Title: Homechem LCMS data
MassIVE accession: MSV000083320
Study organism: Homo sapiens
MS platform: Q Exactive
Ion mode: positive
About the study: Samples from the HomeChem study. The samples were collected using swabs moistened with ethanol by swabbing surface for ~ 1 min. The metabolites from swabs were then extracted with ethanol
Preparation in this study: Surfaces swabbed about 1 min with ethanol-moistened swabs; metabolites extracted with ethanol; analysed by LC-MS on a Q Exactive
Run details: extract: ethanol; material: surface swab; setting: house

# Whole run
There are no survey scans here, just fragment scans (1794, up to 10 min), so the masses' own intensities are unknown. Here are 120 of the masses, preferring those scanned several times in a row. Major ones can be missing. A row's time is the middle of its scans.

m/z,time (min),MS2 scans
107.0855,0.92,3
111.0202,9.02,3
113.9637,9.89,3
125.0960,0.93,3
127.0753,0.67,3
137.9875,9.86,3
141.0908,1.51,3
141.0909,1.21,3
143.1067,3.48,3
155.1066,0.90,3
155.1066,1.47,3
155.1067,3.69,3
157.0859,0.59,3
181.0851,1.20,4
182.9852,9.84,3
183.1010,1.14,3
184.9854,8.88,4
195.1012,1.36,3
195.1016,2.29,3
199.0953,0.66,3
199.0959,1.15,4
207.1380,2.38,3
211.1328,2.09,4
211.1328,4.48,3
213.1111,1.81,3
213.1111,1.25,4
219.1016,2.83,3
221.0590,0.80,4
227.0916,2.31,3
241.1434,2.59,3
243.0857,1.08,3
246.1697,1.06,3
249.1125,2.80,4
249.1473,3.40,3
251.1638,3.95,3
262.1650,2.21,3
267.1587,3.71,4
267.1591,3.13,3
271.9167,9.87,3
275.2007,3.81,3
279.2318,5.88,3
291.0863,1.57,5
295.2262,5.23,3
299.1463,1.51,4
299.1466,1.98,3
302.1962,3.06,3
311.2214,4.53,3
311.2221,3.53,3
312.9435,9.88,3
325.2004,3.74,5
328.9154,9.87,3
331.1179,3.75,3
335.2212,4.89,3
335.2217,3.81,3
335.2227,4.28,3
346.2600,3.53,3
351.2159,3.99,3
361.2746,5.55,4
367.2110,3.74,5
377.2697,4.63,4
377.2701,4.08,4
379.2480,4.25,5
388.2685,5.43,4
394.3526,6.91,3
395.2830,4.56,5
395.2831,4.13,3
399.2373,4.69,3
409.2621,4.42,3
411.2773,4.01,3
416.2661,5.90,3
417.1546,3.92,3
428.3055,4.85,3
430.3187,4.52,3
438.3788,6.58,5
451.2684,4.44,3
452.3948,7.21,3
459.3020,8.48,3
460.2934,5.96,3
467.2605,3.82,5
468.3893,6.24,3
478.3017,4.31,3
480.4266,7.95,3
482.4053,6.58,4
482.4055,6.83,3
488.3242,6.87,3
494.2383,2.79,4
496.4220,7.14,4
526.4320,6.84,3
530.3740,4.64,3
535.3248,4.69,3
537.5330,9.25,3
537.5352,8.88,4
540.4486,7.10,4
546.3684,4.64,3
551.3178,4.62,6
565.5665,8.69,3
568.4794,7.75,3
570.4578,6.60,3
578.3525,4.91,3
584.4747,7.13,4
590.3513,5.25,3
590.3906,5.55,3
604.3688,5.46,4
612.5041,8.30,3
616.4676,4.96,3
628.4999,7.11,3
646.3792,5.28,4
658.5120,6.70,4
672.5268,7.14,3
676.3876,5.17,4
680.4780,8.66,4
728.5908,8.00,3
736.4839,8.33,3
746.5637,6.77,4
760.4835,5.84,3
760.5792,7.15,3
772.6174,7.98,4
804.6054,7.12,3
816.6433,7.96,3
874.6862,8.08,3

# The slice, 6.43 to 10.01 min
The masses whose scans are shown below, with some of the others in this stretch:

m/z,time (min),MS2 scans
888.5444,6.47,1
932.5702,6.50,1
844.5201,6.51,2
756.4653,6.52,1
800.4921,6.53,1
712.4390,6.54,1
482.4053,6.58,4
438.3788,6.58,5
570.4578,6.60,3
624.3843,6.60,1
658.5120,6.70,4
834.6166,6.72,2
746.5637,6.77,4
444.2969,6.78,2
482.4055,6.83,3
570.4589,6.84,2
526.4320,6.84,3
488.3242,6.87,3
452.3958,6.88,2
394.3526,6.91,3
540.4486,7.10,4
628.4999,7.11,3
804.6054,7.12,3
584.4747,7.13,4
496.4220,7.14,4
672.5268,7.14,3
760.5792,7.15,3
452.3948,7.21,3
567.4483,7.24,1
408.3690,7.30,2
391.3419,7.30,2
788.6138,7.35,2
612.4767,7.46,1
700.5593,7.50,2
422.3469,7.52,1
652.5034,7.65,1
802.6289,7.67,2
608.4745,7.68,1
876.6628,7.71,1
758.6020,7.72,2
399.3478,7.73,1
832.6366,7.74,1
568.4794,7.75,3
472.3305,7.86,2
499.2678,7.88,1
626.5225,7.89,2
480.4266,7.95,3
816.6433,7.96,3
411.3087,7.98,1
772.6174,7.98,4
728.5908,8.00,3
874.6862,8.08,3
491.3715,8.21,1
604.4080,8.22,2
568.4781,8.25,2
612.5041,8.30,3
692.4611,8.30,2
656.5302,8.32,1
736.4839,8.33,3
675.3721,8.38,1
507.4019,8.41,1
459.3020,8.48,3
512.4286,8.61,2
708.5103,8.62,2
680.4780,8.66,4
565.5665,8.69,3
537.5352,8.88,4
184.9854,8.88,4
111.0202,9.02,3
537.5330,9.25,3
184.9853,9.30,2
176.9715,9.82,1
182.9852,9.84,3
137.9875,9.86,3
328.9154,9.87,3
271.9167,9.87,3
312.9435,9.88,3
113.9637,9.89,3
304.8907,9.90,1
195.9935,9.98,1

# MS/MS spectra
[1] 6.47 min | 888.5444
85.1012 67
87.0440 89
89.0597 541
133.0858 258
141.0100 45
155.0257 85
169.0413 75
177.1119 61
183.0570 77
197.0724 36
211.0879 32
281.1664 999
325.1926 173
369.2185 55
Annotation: Low-mass fragments fit 133.0858 C6H13O3+, 89.0597 C4H9O2+, 87.0440 C4H7O2+, 85.1012 C6H13+. Often a marker: 133.0858 (polyethylene glycol unit), 89.0597 (polyethylene glycol unit); isomers are possible. No confident formula. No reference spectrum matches.

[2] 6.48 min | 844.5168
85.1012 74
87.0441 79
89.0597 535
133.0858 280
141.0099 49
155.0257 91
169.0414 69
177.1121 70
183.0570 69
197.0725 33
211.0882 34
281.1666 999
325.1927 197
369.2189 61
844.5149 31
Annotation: Low-mass fragments fit 133.0858 C6H13O3+, 89.0597 C4H9O2+, 87.0441 C4H7O2+, 85.1012 C6H13+. Often a marker: 133.0858 (polyethylene glycol unit), 89.0597 (polyethylene glycol unit); isomers are possible. No confident formula. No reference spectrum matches.

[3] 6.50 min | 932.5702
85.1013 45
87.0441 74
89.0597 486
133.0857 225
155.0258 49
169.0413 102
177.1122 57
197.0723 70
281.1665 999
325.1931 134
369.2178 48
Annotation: Low-mass fragments fit 133.0857 C6H13O3+, 89.0597 C4H9O2+, 87.0441 C4H7O2+. Often a marker: 133.0857 (polyethylene glycol unit), 89.0597 (polyethylene glycol unit); isomers are possible. No confident formula. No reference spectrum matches.

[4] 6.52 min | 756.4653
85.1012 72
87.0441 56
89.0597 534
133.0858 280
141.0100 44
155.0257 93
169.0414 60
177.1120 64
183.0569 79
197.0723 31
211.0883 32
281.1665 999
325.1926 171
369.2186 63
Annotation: Low-mass fragments fit 133.0858 C6H13O3+, 89.0597 C4H9O2+, 87.0441 C4H7O2+, 85.1012 C6H13+. Often a marker: 133.0858 (polyethylene glycol unit), 89.0597 (polyethylene glycol unit); isomers are possible. Ranked ion formulas (unconfirmed): C36H71NO13P+ 0.32. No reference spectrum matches.

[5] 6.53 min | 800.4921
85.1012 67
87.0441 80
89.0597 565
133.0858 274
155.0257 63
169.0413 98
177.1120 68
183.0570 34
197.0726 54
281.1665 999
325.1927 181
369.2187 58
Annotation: Low-mass fragments fit 133.0858 C6H13O3+, 89.0597 C4H9O2+, 87.0441 C4H7O2+, 85.1012 C6H13+. Often a marker: 133.0858 (polyethylene glycol unit), 89.0597 (polyethylene glycol unit); isomers are possible. No confident formula. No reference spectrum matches.

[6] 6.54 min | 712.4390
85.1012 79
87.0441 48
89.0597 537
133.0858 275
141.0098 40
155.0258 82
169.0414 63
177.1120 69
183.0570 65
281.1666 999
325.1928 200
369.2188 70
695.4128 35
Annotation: Ranked ion formulas (unconfirmed): C34H67NO12P+ 0.81. If C34H67NO12P+: assigned product ions: 369.2188 C20H34O4P+, 325.1928 C18H30O3P+, 177.1120 C8H17O4+, 133.0858 C6H13O3+, 89.0597 C4H9O2+, 87.0441 C4H7O2+, 85.1012 C6H13+. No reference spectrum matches.

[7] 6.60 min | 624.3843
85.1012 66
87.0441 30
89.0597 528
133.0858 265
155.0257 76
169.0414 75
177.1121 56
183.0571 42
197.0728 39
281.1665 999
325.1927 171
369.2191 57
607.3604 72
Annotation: Low-mass fragments fit 133.0858 C6H13O3+, 89.0597 C4H9O2+, 85.1012 C6H13+. Often a marker: 133.0858 (polyethylene glycol unit), 89.0597 (polyethylene glycol unit); isomers are possible. No confident formula. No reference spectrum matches.

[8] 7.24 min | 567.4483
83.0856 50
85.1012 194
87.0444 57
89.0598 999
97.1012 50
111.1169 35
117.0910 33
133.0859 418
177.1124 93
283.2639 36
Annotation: The ion is C30H63O9+. Class: Organooxygen compounds.
Peak formulas, by exact mass: 83.0856 = C6H11+; 85.1012 = C6H13+; 87.0444 = C4H7O2+; 89.0598 = C4H9O2+; 97.1012 = C7H13+; 133.0859 = C6H13O3+; 177.1124 = C8H17O4+

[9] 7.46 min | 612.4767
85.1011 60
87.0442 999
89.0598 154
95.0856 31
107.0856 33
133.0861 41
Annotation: Ranked ion formulas (unconfirmed): C42H62NO2+ 0.65. If C42H62NO2+: fragments: 87.0442 C4H7O2+, 85.1011 C6H13+. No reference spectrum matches.

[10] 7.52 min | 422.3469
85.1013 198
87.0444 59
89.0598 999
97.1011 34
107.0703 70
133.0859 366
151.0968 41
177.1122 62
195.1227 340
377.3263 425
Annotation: Ion C22H48NO6+, likely [M+NH4]+ of C22H44O6; structure open. Class: Carboxylic acids and derivatives.
Ranked candidates for C22H44O6 [M+NH4]+: CCCCCCCCCCCCCOCCOCCOCCOCCOC=O (in silico), p=12%; other, p=88%
Peak formulas, by exact mass: 85.1013 = C6H13+; 87.0444 = C4H7O2+; 107.0703 = C4H11O3+; 151.0968 = C6H15O4+; 195.1227 = C8H19O5+; 377.3263 = C21H45O5+ loss of CH3NO

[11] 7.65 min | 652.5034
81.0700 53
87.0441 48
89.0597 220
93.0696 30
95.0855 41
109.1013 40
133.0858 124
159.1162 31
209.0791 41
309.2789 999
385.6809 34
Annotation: Low-mass fragments fit 133.0858 C6H13O3+, 89.0597 C4H9O2+, 81.0700 C6H9+. Often a marker: 89.0597 (polyethylene glycol unit); isomers are possible. No confident formula. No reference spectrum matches.

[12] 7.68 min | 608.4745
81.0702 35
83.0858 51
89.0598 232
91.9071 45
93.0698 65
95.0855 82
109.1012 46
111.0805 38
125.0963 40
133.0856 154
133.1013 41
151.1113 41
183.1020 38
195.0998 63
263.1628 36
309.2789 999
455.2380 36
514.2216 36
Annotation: Ion C32H66NO9+, likely [M+NH4]+ of C32H62O9; structure open. Class: Fatty Acyls.
Ranked candidates for C32H62O9 [M+NH4]+: CCCCCCCCC=CCCCCCCCC(=O)OCCOCCOCCOCCOCCOCCOCCO (in silico), p=21%; other, p=79%
Peak formulas, by exact mass: 83.0858 = C6H11+; 93.0698 = C7H9+; 95.0855 = C7H11+; 109.1012 = C8H13+; 133.1013 = C10H13+; 151.1113 = C10H15O+; 309.2789 = C20H37O2+

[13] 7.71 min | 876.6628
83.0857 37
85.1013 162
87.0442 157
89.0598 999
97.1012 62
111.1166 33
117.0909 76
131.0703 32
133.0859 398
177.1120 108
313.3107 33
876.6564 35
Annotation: Ion C44H94NO15+, likely [M+NH4]+ of C44H90O15; structure open. Class: Organooxygen compounds.
Ranked candidates for C44H90O15 [M+NH4]+: CCCCCCCCCCCCCCCCOCCOCCOCCOCCOCCOCCOCCOCCOCCOCCOCCOCCOCCOCCO, p=43%; other, p=57%
Peak formulas, by exact mass: 85.1013 = C6H13+; 87.0442 = C4H7O2+; 89.0598 = C4H9O2+; 97.1012 = C7H13+; 117.0909 = C6H13O2+; 133.0859 = C6H13O3+; 177.1120 = C8H17O4+; 876.6564 = precursor

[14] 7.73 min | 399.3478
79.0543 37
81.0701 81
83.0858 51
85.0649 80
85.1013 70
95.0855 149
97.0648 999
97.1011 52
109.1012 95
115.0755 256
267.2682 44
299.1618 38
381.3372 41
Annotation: Formula only (level 4): C24H46O4, [M+H]+.
Peak formulas, by exact mass: 81.0701 = C6H9+; 83.0858 = C6H11+; 85.0649 = C5H9O+; 85.1013 = C6H13+; 95.0855 = C7H11+; 97.0648 = C6H9O+; 97.1011 = C7H13+; 109.1012 = C8H13+; 115.0755 = C6H11O2+; 267.2682 = C18H35O+; 381.3372 = C24H45O3+ loss of H2O

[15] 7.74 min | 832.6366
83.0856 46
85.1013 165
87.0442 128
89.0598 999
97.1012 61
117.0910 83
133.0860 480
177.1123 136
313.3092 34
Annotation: Ion C42H90NO14+, likely [M+NH4]+ of C42H86O14; structure open. Class: Organooxygen compounds.
Peak formulas, by exact mass: 83.0856 = C6H11+; 85.1013 = C6H13+; 87.0442 = C4H7O2+; 89.0598 = C4H9O2+; 97.1012 = C7H13+; 117.0910 = C6H13O2+; 133.0860 = C6H13O3+; 177.1123 = C8H17O4+

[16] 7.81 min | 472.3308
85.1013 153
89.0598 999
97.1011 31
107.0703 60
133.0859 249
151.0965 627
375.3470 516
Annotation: [M+NH4]+ of C22H46O7S; a weak lead is 2-[2-(2-hexadecoxyethoxy)ethoxy]ethyl hydrogen sulfate, CCCCCCCCCCCCCCCCOCCOCCOCCOS(=O)(=O)O or something close to it. Class: Organic sulfuric acids and derivatives.
Peak formulas, by exact mass: 85.1013 = C6H13+; 89.0598 = C4H9O2+; 107.0703 = C4H11O3+; 133.0859 = C6H13O3+; 151.0965 = C6H15O4+; 375.3470 = C22H47O4+ loss of H3NO3S

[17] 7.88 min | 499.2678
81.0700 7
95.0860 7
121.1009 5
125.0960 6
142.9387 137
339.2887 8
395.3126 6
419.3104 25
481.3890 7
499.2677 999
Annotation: Appears at about the same time as scan 16, and together they fit one molecule, C22H46O7S, as [M+NH4]+ there and [M+2Na-H]+ here. Without that clue: Mass differences fit SO3 to 419.3104. Low-mass fragments fit 95.0860 C7H11+, 81.0700 C6H9+. No confident formula. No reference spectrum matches.

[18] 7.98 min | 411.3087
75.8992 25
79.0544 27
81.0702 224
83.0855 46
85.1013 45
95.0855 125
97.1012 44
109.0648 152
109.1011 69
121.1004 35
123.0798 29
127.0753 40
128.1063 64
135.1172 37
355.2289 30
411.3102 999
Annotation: Low-mass fragments fit 135.1172 C10H15+, 127.0753 C7H11O2+, 109.1011 C8H13+, 109.0648 C7H9O+, 97.1012 C7H13+, 95.0855 C7H11+, 85.1013 C6H13+, 83.0855 C6H11+, 81.0702 C6H9+, 79.0544 C6H7+. No confident formula. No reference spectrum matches.

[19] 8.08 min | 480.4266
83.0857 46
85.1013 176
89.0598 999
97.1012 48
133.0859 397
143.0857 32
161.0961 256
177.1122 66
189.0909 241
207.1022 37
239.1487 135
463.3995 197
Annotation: Ion C26H58NO6+, likely [M+NH4]+ of C26H54O6; structure open. Class: Organooxygen compounds.
Ranked candidates for C26H54O6 [M+NH4]+: 2-[2-[2-[2-(2-hexadecoxyethoxy)ethoxy]ethoxy]ethoxy]ethanol, CCCCCCCCCCCCCCCCOCCOCCOCCOCCOCCO, p=48%; other, p=52%
Peak formulas, by exact mass: 83.0857 = C6H11+; 85.1013 = C6H13+; 97.1012 = C7H13+; 161.0961 = C11H13O+; 239.1487 = C10H23O6+; 463.3995 = C26H55O6+ loss of NH3

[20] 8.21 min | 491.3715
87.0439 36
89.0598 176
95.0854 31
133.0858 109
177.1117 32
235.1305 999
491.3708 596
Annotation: Ion C28H52NaO5+, likely [M+Na]+ of C28H52O5; structure open.
Peak formulas, by exact mass: 235.1305 = C12H20NaO3+; 491.3708 = precursor

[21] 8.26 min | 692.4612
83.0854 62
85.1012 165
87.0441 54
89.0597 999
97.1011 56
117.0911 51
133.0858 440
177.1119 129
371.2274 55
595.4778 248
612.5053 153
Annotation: Mass differences fit SO3 to 612.5053. Low-mass fragments fit 133.0858 C6H13O3+, 117.0911 C6H13O2+, 97.1011 C7H13+, 89.0597 C4H9O2+, 87.0441 C4H7O2+, 85.1012 C6H13+, 83.0854 C6H11+. Often a marker: 133.0858 (polyethylene glycol unit), 89.0597 (polyethylene glycol unit); isomers are possible. No confident formula. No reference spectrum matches.

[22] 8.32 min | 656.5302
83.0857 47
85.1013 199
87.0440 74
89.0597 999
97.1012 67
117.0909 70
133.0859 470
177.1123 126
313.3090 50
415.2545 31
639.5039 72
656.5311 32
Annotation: The ion is C34H74NO10+. Class: Organooxygen compounds.
Peak formulas, by exact mass: 83.0857 = C6H11+; 85.1013 = C6H13+; 87.0440 = C4H7O2+; 97.1012 = C7H13+; 117.0909 = C6H13O2+; 313.3090 = C20H41O2+; 639.5039 = C34H71O10+ loss of NH3; 656.5311 = precursor

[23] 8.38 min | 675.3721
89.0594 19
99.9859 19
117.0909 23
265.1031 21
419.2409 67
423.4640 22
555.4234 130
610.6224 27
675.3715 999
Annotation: Low-mass fragments fit 117.0909 C6H13O2+, 89.0594 C4H9O2+. No confident formula. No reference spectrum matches.

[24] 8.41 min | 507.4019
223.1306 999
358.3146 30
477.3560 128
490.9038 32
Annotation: Ranked ion formulas (unconfirmed): C29H56NaO5+ 0.12. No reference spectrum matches.

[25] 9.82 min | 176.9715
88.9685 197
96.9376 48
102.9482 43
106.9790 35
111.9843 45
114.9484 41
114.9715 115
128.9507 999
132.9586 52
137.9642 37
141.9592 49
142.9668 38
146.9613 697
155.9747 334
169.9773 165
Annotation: Reads as inorganic or metal-containing ion.

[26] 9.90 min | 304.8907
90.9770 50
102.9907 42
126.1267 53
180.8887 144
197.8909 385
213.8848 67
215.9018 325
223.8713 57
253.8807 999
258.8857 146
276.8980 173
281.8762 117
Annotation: Reads as inorganic or metal-containing ion.

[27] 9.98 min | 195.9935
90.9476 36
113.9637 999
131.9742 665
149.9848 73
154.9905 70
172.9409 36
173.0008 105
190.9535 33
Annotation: Reads as inorganic or metal-containing ion.

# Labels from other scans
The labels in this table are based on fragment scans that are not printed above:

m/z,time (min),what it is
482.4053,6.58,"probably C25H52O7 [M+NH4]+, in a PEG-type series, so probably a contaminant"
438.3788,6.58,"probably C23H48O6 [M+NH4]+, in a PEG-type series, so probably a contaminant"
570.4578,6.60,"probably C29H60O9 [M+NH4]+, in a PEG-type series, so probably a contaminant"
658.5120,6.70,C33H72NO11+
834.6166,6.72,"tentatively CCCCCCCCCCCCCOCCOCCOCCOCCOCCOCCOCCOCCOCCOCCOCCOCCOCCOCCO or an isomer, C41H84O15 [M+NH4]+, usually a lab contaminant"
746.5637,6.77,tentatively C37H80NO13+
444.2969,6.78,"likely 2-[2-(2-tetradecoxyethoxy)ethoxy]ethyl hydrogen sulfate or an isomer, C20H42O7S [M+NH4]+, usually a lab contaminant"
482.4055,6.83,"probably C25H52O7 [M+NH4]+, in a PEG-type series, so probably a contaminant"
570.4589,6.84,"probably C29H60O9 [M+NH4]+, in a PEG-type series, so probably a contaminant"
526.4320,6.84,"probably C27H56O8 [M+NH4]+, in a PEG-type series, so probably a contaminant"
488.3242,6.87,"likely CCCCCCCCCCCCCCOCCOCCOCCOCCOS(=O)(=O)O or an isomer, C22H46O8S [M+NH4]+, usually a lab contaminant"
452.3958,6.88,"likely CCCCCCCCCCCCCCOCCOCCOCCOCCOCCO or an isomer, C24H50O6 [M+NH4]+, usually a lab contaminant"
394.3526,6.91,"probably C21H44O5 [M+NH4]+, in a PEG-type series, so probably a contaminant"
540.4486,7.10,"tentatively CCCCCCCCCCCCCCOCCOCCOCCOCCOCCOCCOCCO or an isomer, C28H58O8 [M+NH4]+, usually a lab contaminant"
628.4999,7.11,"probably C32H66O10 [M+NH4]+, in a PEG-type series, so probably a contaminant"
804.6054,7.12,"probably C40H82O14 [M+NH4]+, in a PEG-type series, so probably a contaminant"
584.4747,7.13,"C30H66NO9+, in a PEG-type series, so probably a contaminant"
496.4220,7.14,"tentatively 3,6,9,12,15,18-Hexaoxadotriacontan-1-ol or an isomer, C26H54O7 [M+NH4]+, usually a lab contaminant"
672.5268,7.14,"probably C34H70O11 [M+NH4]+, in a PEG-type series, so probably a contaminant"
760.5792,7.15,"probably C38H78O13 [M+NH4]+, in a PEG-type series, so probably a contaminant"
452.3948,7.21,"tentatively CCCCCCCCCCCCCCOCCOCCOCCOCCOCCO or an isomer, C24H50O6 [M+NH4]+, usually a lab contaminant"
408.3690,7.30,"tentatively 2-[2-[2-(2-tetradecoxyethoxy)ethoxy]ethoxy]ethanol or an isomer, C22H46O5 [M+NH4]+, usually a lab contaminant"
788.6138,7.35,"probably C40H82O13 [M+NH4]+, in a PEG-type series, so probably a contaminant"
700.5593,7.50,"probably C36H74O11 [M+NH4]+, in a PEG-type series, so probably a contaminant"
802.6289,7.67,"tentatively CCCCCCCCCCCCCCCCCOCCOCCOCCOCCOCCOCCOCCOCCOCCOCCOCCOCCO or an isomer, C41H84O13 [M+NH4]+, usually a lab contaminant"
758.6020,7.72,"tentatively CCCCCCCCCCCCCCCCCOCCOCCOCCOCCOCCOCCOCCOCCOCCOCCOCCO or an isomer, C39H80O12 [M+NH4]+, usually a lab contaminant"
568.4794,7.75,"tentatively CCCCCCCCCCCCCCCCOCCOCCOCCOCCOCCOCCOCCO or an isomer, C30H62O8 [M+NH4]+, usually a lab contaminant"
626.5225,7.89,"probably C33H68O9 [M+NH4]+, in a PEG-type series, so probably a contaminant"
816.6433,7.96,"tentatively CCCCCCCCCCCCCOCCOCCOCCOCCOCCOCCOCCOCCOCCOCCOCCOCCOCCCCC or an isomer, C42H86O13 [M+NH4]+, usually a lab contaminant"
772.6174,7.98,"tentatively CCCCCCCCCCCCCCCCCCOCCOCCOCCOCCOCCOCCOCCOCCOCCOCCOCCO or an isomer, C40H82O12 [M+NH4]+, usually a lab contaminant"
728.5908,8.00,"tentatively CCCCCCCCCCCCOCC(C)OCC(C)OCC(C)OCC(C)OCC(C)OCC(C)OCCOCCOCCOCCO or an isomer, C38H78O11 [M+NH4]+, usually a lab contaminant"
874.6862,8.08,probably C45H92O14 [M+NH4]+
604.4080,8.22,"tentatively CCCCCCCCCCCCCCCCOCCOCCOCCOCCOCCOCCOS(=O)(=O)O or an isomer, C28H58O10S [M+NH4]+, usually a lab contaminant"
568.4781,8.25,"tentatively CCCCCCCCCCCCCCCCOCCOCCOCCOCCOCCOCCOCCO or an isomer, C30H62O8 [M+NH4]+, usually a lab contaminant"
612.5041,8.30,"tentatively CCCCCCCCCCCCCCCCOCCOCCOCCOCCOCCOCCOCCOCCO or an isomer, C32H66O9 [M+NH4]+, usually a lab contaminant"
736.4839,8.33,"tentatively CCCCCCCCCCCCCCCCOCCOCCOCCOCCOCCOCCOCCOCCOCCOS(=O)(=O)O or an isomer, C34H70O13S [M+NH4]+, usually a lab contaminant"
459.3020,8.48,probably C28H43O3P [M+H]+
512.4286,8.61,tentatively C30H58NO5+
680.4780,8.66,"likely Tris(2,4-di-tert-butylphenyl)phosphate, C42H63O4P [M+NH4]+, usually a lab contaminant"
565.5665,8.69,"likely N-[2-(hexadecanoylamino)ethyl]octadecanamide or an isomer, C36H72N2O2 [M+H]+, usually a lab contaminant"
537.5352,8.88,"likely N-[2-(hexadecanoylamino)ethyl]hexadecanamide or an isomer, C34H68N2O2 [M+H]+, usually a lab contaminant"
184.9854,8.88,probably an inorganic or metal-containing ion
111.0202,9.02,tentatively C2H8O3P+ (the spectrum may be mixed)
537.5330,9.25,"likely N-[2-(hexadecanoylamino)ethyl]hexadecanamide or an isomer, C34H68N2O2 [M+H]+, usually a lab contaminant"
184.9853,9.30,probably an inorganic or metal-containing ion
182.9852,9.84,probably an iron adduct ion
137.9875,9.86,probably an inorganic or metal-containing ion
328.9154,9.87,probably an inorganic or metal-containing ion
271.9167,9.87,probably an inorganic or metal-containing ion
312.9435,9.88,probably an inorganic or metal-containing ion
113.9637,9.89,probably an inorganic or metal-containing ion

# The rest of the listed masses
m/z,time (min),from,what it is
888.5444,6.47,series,"probably a PEG-type polymer or detergent, one of a series 44.026 Da apart in neutral mass"
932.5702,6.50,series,"probably a PEG-type polymer or detergent, one of a series 44.026 Da apart in neutral mass"
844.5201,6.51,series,"probably a PEG-type polymer or detergent, one of a series 44.026 Da apart in neutral mass"
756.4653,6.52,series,"probably a PEG-type polymer or detergent, one of a series 44.026 Da apart in neutral mass"
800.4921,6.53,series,"probably a PEG-type polymer or detergent, one of a series 44.026 Da apart in neutral mass"
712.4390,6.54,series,"probably a PEG-type polymer or detergent, one of a series 44.026 Da apart in neutral mass"
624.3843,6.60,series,"probably a PEG-type polymer or detergent, one of a series 44.026 Da apart in neutral mass"
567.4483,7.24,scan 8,C30H63O9+
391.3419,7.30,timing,"probably [M+H]+ of the molecule that gives 408.3690 (C22H46O5), usually a lab contaminant"
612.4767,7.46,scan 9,unlabelled
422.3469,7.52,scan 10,probably C22H44O6 [M+NH4]+
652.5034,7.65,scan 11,unlabelled
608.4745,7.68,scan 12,probably C32H62O9 [M+NH4]+
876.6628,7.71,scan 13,"probably C44H90O15 [M+NH4]+, in a PEG-type series, so probably a contaminant"
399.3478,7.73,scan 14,probably C24H46O4 [M+H]+
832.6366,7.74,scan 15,"probably C42H86O14 [M+NH4]+, in a PEG-type series, so probably a contaminant"
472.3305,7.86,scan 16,"tentatively 2-[2-(2-hexadecoxyethoxy)ethoxy]ethyl hydrogen sulfate or an isomer, C22H46O7S [M+NH4]+, usually a lab contaminant"
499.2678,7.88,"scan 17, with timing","probably [M+2Na-H]+ of the molecule that gives 472.3305 (C22H46O7S), usually a lab contaminant"
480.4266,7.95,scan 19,"probably C26H54O6 [M+NH4]+, in a PEG-type series, so probably a contaminant"
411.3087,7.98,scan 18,unlabelled
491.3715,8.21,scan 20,probably C28H52O5 [M+Na]+
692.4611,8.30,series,"probably a PEG-type polymer or detergent, one of a series 44.026 Da apart in neutral mass"
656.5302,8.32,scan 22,"C34H74NO10+, in a PEG-type series, so probably a contaminant"
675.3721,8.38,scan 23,unlabelled
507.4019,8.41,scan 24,unlabelled
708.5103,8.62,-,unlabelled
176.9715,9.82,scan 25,probably an inorganic or metal-containing ion
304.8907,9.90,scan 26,probably an inorganic or metal-containing ion
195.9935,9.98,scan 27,probably an inorganic or metal-containing ion

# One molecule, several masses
- At 7.30 min, 2 masses probably come from one molecule, tentatively 2-[2-[2-(2-tetradecoxyethoxy)ethoxy]ethoxy]ethanol or an isomer (C22H46O5), usually a lab contaminant: 408.3690 [M+NH4]+ and 391.3419 [M+H]+.
- At 7.86 min, 2 masses probably come from one molecule, tentatively 2-[2-(2-hexadecoxyethoxy)ethoxy]ethyl hydrogen sulfate or an isomer (C22H46O7S), usually a lab contaminant: 472.3305 [M+NH4]+ and 499.2678 [M+2Na-H]+.